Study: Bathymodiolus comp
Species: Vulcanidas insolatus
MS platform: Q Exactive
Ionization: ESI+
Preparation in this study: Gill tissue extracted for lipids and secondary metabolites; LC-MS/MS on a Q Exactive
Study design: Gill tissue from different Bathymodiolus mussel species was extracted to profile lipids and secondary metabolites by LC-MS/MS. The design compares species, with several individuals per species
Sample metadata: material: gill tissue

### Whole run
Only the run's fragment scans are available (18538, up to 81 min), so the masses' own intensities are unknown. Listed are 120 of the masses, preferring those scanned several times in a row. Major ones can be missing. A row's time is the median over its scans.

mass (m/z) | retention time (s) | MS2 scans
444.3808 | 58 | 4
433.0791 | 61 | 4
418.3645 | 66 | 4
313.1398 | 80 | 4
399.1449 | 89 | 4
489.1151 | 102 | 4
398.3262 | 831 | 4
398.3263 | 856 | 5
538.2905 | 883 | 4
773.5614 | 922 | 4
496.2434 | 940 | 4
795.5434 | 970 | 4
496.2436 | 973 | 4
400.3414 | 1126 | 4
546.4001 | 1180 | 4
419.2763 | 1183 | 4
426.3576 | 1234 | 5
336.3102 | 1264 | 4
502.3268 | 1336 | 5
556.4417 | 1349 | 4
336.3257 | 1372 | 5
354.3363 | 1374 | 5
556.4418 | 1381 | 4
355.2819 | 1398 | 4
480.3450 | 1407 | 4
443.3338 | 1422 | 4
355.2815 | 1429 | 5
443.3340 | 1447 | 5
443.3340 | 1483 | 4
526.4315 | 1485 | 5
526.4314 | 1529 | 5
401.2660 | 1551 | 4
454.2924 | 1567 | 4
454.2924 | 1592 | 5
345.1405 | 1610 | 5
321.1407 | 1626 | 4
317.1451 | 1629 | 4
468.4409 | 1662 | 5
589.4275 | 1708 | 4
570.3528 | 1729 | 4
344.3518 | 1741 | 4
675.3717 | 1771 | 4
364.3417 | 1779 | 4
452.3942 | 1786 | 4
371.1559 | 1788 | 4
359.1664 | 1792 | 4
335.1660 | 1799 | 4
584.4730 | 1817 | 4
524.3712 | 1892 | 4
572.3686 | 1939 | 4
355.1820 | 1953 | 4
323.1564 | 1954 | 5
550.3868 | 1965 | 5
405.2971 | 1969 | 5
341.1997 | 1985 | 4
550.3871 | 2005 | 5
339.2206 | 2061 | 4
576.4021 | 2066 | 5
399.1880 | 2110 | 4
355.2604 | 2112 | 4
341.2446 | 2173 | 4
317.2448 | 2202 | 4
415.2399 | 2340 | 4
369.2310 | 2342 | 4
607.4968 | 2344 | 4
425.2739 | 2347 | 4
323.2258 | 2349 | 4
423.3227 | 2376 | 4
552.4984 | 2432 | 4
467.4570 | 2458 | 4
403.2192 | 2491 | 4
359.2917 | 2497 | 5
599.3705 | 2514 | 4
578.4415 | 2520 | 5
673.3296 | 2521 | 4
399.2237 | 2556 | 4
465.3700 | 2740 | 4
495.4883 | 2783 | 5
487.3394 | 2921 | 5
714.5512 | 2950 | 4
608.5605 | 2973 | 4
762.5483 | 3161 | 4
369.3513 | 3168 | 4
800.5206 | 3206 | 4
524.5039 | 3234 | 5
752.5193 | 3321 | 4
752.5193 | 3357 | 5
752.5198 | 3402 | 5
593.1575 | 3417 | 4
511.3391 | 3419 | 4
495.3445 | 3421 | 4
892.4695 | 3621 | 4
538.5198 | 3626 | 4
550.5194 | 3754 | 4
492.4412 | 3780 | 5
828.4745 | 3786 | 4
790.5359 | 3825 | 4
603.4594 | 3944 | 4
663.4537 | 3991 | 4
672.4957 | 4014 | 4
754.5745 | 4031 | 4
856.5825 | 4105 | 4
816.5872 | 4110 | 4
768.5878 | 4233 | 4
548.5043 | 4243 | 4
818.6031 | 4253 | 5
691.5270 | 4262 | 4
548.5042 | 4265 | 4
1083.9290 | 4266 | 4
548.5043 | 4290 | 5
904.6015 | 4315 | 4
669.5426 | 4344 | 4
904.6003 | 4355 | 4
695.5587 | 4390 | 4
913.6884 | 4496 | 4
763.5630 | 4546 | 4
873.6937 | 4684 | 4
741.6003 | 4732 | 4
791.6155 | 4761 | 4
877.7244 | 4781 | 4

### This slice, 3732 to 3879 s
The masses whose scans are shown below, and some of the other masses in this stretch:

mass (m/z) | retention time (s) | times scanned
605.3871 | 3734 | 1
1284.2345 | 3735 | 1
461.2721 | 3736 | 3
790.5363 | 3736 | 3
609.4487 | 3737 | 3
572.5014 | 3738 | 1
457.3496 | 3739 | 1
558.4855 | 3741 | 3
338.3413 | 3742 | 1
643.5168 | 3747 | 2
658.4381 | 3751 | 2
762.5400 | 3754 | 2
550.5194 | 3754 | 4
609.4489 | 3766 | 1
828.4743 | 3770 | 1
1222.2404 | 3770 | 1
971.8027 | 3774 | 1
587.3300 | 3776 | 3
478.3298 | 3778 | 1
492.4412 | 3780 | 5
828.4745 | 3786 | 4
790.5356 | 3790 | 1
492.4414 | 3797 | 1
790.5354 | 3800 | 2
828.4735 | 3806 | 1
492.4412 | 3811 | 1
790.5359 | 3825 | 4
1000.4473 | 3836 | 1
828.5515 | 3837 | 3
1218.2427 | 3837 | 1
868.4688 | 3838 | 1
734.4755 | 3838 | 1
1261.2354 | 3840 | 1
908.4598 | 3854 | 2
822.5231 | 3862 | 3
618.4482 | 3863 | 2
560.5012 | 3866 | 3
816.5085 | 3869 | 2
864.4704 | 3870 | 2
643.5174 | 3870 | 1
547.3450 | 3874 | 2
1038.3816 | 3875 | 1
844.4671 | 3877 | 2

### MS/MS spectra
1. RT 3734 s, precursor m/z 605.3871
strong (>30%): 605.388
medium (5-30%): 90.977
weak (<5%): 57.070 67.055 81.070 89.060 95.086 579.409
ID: Small ions: 95.086 C7H11+, 89.060 C4H9O2+, 81.070 C6H9+, 67.055 C5H7+, 57.070 C4H9+. Possible markers: 89.060 (polyethylene glycol unit).

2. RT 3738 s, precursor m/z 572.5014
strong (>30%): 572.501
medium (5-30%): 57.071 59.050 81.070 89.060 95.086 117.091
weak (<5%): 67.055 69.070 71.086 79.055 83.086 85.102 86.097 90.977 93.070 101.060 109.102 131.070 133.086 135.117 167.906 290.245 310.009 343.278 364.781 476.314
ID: Fragments: 95.086 C7H11+, 59.050 C3H7O+, 57.071 C4H9+. Likely formula C35H67NO3 ([M+Na]+, ion C35H67NNaO3+).

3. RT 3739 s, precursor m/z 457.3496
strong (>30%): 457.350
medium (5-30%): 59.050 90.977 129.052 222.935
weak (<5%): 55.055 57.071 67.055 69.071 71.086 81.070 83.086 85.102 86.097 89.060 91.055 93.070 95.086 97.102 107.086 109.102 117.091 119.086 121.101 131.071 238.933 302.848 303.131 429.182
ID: Small ions: 95.086 C7H11+, 89.060 C4H9O2+, 81.070 C6H9+, 71.086 C5H11+, 69.071 C5H9+.

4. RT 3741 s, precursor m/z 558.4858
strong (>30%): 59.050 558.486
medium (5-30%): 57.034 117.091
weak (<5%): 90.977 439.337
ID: Likely the lipid Cer 34:2;O2 (C34H65NO3, [M+Na]+). Another ion of the same compound would help confirm this.

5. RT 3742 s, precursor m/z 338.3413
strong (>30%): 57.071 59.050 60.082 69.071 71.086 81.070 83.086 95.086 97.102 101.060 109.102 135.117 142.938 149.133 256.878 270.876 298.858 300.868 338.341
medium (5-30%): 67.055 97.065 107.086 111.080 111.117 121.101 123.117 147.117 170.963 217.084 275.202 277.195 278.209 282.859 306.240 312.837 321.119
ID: Fragments: 95.086 C7H11+, 83.086 C6H11+, 57.071 C4H9+. Composition C22H44NO+; not identified further.

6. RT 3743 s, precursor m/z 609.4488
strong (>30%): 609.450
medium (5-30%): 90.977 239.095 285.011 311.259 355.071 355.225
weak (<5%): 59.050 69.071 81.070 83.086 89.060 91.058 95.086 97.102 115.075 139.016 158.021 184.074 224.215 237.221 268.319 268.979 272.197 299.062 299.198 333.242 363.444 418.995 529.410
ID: Assigned product ions: 355.225 C21H32NaO3+, 311.259 C19H35O3+. Composition C37H62NaO5+; not identified further.

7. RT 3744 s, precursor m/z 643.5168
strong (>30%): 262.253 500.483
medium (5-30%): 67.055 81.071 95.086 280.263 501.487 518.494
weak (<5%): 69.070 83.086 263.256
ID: Assigned product ions: 500.483 C34H62NO+, 262.253 C18H32N+. Tentatively CCCCCCCCCC=CCCC=CC(O)C(COP(=O)(O)CCN)NC(=O)CCCCCCCCCCCCCCC or a related isomer (C36H71N2O5P, [M+H]+).
Candidates for C36H71N2O5P [M+H]+, with the chance of each:
- 0.28 CCCCCCCCCC=CCCC=CC(O)C(COP(=O)(O)CCN)NC(=O)CCCCCCCCCCCCCCC
- 0.72 not listed

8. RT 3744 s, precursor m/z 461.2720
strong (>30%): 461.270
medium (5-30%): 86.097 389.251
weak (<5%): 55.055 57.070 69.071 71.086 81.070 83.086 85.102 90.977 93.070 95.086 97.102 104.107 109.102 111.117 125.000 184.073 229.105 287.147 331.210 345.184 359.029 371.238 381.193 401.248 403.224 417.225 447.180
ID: Small ions: 97.102 C7H13+, 95.086 C7H11+, 86.097 C5H12N+, 83.086 C6H11+, 69.071 C5H9+.

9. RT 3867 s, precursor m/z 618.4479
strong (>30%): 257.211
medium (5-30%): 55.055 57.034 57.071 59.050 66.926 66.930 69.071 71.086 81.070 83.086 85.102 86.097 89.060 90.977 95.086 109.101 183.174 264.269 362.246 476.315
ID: Fragments: 362.246 C18H37NO4P+, 257.211 C15H29O3+, 183.174 C12H23O+, 95.086 C7H11+, 59.050 C3H7O+, 57.071 C4H9+. A weak lead: PE O-28:2, C33H64NO7P, [M+H]+.

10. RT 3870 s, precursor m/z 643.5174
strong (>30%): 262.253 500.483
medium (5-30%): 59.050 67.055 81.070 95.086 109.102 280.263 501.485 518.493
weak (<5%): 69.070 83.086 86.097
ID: Assigned product ions: 518.493 C34H64NO2+, 500.483 C34H62NO+, 262.253 C18H32N+. Tentatively CCCCCCCCCC=CCCC=CC(O)C(COP(=O)(O)CCN)NC(=O)CCCCCCCCCCCCCCC or a related isomer (C36H71N2O5P, [M+H]+). Likely class: Sphingolipids.
Candidates for C36H71N2O5P [M+H]+, with the chance of each:
- 0.28 CCCCCCCCCC=CCCC=CC(O)C(COP(=O)(O)CCN)NC(=O)CCCCCCCCCCCCCCC
- 0.72 not listed

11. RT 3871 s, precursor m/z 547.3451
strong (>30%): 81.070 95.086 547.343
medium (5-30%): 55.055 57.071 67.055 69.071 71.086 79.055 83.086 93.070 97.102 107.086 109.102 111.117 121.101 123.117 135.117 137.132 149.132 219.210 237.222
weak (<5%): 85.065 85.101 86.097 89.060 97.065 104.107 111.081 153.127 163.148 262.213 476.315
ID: Small ions: 121.101 C9H13+, 95.086 C7H11+, 83.086 C6H11+, 81.070 C6H9+, 69.071 C5H9+.

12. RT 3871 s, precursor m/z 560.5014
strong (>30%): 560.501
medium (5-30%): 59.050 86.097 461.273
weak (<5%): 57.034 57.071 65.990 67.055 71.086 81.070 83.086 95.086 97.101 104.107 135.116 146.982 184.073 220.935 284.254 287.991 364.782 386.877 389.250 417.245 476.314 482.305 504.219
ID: Composition C34H67NNaO3+; not identified further. Another ion of the same compound would help confirm this.

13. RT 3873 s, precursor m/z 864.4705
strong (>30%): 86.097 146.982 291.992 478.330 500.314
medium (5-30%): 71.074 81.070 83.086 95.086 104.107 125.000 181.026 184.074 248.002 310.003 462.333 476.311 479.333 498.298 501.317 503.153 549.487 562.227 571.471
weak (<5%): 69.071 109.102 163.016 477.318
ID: Small ions: 104.107 C5H14NO+, 95.086 C7H11+, 86.097 C5H12N+, 83.086 C6H11+, 81.070 C6H9+. Possible markers: 104.107 (choline).

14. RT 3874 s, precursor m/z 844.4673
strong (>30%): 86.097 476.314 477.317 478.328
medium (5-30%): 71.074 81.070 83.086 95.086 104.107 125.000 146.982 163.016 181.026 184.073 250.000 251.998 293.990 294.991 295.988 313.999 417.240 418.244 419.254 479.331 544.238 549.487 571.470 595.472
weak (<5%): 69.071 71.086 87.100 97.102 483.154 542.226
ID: Small ions: 104.107 C5H14NO+, 95.086 C7H11+, 86.097 C5H12N+, 83.086 C6H11+, 81.070 C6H9+.

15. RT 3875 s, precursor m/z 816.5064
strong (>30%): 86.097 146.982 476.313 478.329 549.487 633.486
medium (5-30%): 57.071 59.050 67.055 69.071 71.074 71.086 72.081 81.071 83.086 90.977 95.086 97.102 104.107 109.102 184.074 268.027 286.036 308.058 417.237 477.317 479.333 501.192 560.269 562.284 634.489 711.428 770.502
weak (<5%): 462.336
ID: Precursor loses CH2O2 to 770.502. Small ions: 104.107 C5H14NO+, 95.086 C7H11+, 86.097 C5H12N+, 83.086 C6H11+, 81.071 C6H9+. Possible markers: 104.107 (choline).

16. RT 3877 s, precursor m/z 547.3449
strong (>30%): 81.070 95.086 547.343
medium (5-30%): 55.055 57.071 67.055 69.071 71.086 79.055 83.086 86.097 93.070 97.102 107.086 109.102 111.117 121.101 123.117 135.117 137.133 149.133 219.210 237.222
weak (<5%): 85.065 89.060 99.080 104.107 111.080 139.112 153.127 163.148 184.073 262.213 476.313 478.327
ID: Small ions: 97.102 C7H13+, 95.086 C7H11+, 83.086 C6H11+, 81.070 C6H9+, 69.071 C5H9+.

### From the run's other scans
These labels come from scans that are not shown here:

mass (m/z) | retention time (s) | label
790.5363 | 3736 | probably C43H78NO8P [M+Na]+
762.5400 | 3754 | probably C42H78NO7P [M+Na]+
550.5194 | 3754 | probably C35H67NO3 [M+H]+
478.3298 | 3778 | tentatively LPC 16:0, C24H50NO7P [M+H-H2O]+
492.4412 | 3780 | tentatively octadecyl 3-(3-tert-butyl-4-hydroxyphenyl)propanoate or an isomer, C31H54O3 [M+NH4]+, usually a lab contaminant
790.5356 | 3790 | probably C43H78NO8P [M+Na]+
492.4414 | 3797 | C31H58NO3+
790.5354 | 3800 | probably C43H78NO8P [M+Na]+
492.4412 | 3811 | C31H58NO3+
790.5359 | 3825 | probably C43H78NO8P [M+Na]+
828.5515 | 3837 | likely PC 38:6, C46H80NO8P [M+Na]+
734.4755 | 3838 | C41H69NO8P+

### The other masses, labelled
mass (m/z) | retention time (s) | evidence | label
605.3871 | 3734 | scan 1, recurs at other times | unknown (perhaps background, or a peak's tail)
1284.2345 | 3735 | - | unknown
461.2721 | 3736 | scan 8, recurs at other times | unknown (perhaps background, or a peak's tail)
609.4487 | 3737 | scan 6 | probably C37H62NaO5+
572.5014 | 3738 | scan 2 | probably C35H67NO3 [M+Na]+
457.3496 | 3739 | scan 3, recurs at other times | unknown (perhaps background, or a peak's tail)
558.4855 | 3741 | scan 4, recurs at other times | likely Cer 34:2;O2, C34H65NO3 [M+Na]+ (perhaps background, or a peak's tail)
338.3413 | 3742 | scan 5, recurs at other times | C22H44NO+ (perhaps background, or a peak's tail)
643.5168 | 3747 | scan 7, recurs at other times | tentatively CCCCCCCCCC=CCCC=CC(O)C(COP(=O)(O)CCN)NC(=O)CCCCCCCCCCCCCCC or an isomer, C36H71N2O5P [M+H]+ (perhaps background, or a peak's tail)
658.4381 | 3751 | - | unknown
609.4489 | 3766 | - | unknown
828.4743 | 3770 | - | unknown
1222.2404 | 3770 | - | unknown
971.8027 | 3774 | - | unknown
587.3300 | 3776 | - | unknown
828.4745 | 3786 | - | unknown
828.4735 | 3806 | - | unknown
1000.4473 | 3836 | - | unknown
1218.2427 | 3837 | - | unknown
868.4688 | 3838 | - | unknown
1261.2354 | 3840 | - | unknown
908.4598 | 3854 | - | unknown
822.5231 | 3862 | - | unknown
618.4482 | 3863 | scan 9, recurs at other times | tentatively PE O-28:2, C33H64NO7P [M+H]+ (perhaps background, or a peak's tail)
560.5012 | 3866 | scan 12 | probably C34H67NNaO3+
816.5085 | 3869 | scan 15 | unknown
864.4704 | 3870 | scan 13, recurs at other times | unknown (perhaps background, or a peak's tail)
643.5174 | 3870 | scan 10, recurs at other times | tentatively CCCCCCCCCC=CCCC=CC(O)C(COP(=O)(O)CCN)NC(=O)CCCCCCCCCCCCCCC or an isomer, C36H71N2O5P [M+H]+ (perhaps background, or a peak's tail)
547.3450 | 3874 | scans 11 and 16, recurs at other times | unknown (perhaps background, or a peak's tail)
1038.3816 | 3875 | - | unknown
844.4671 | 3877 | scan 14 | unknown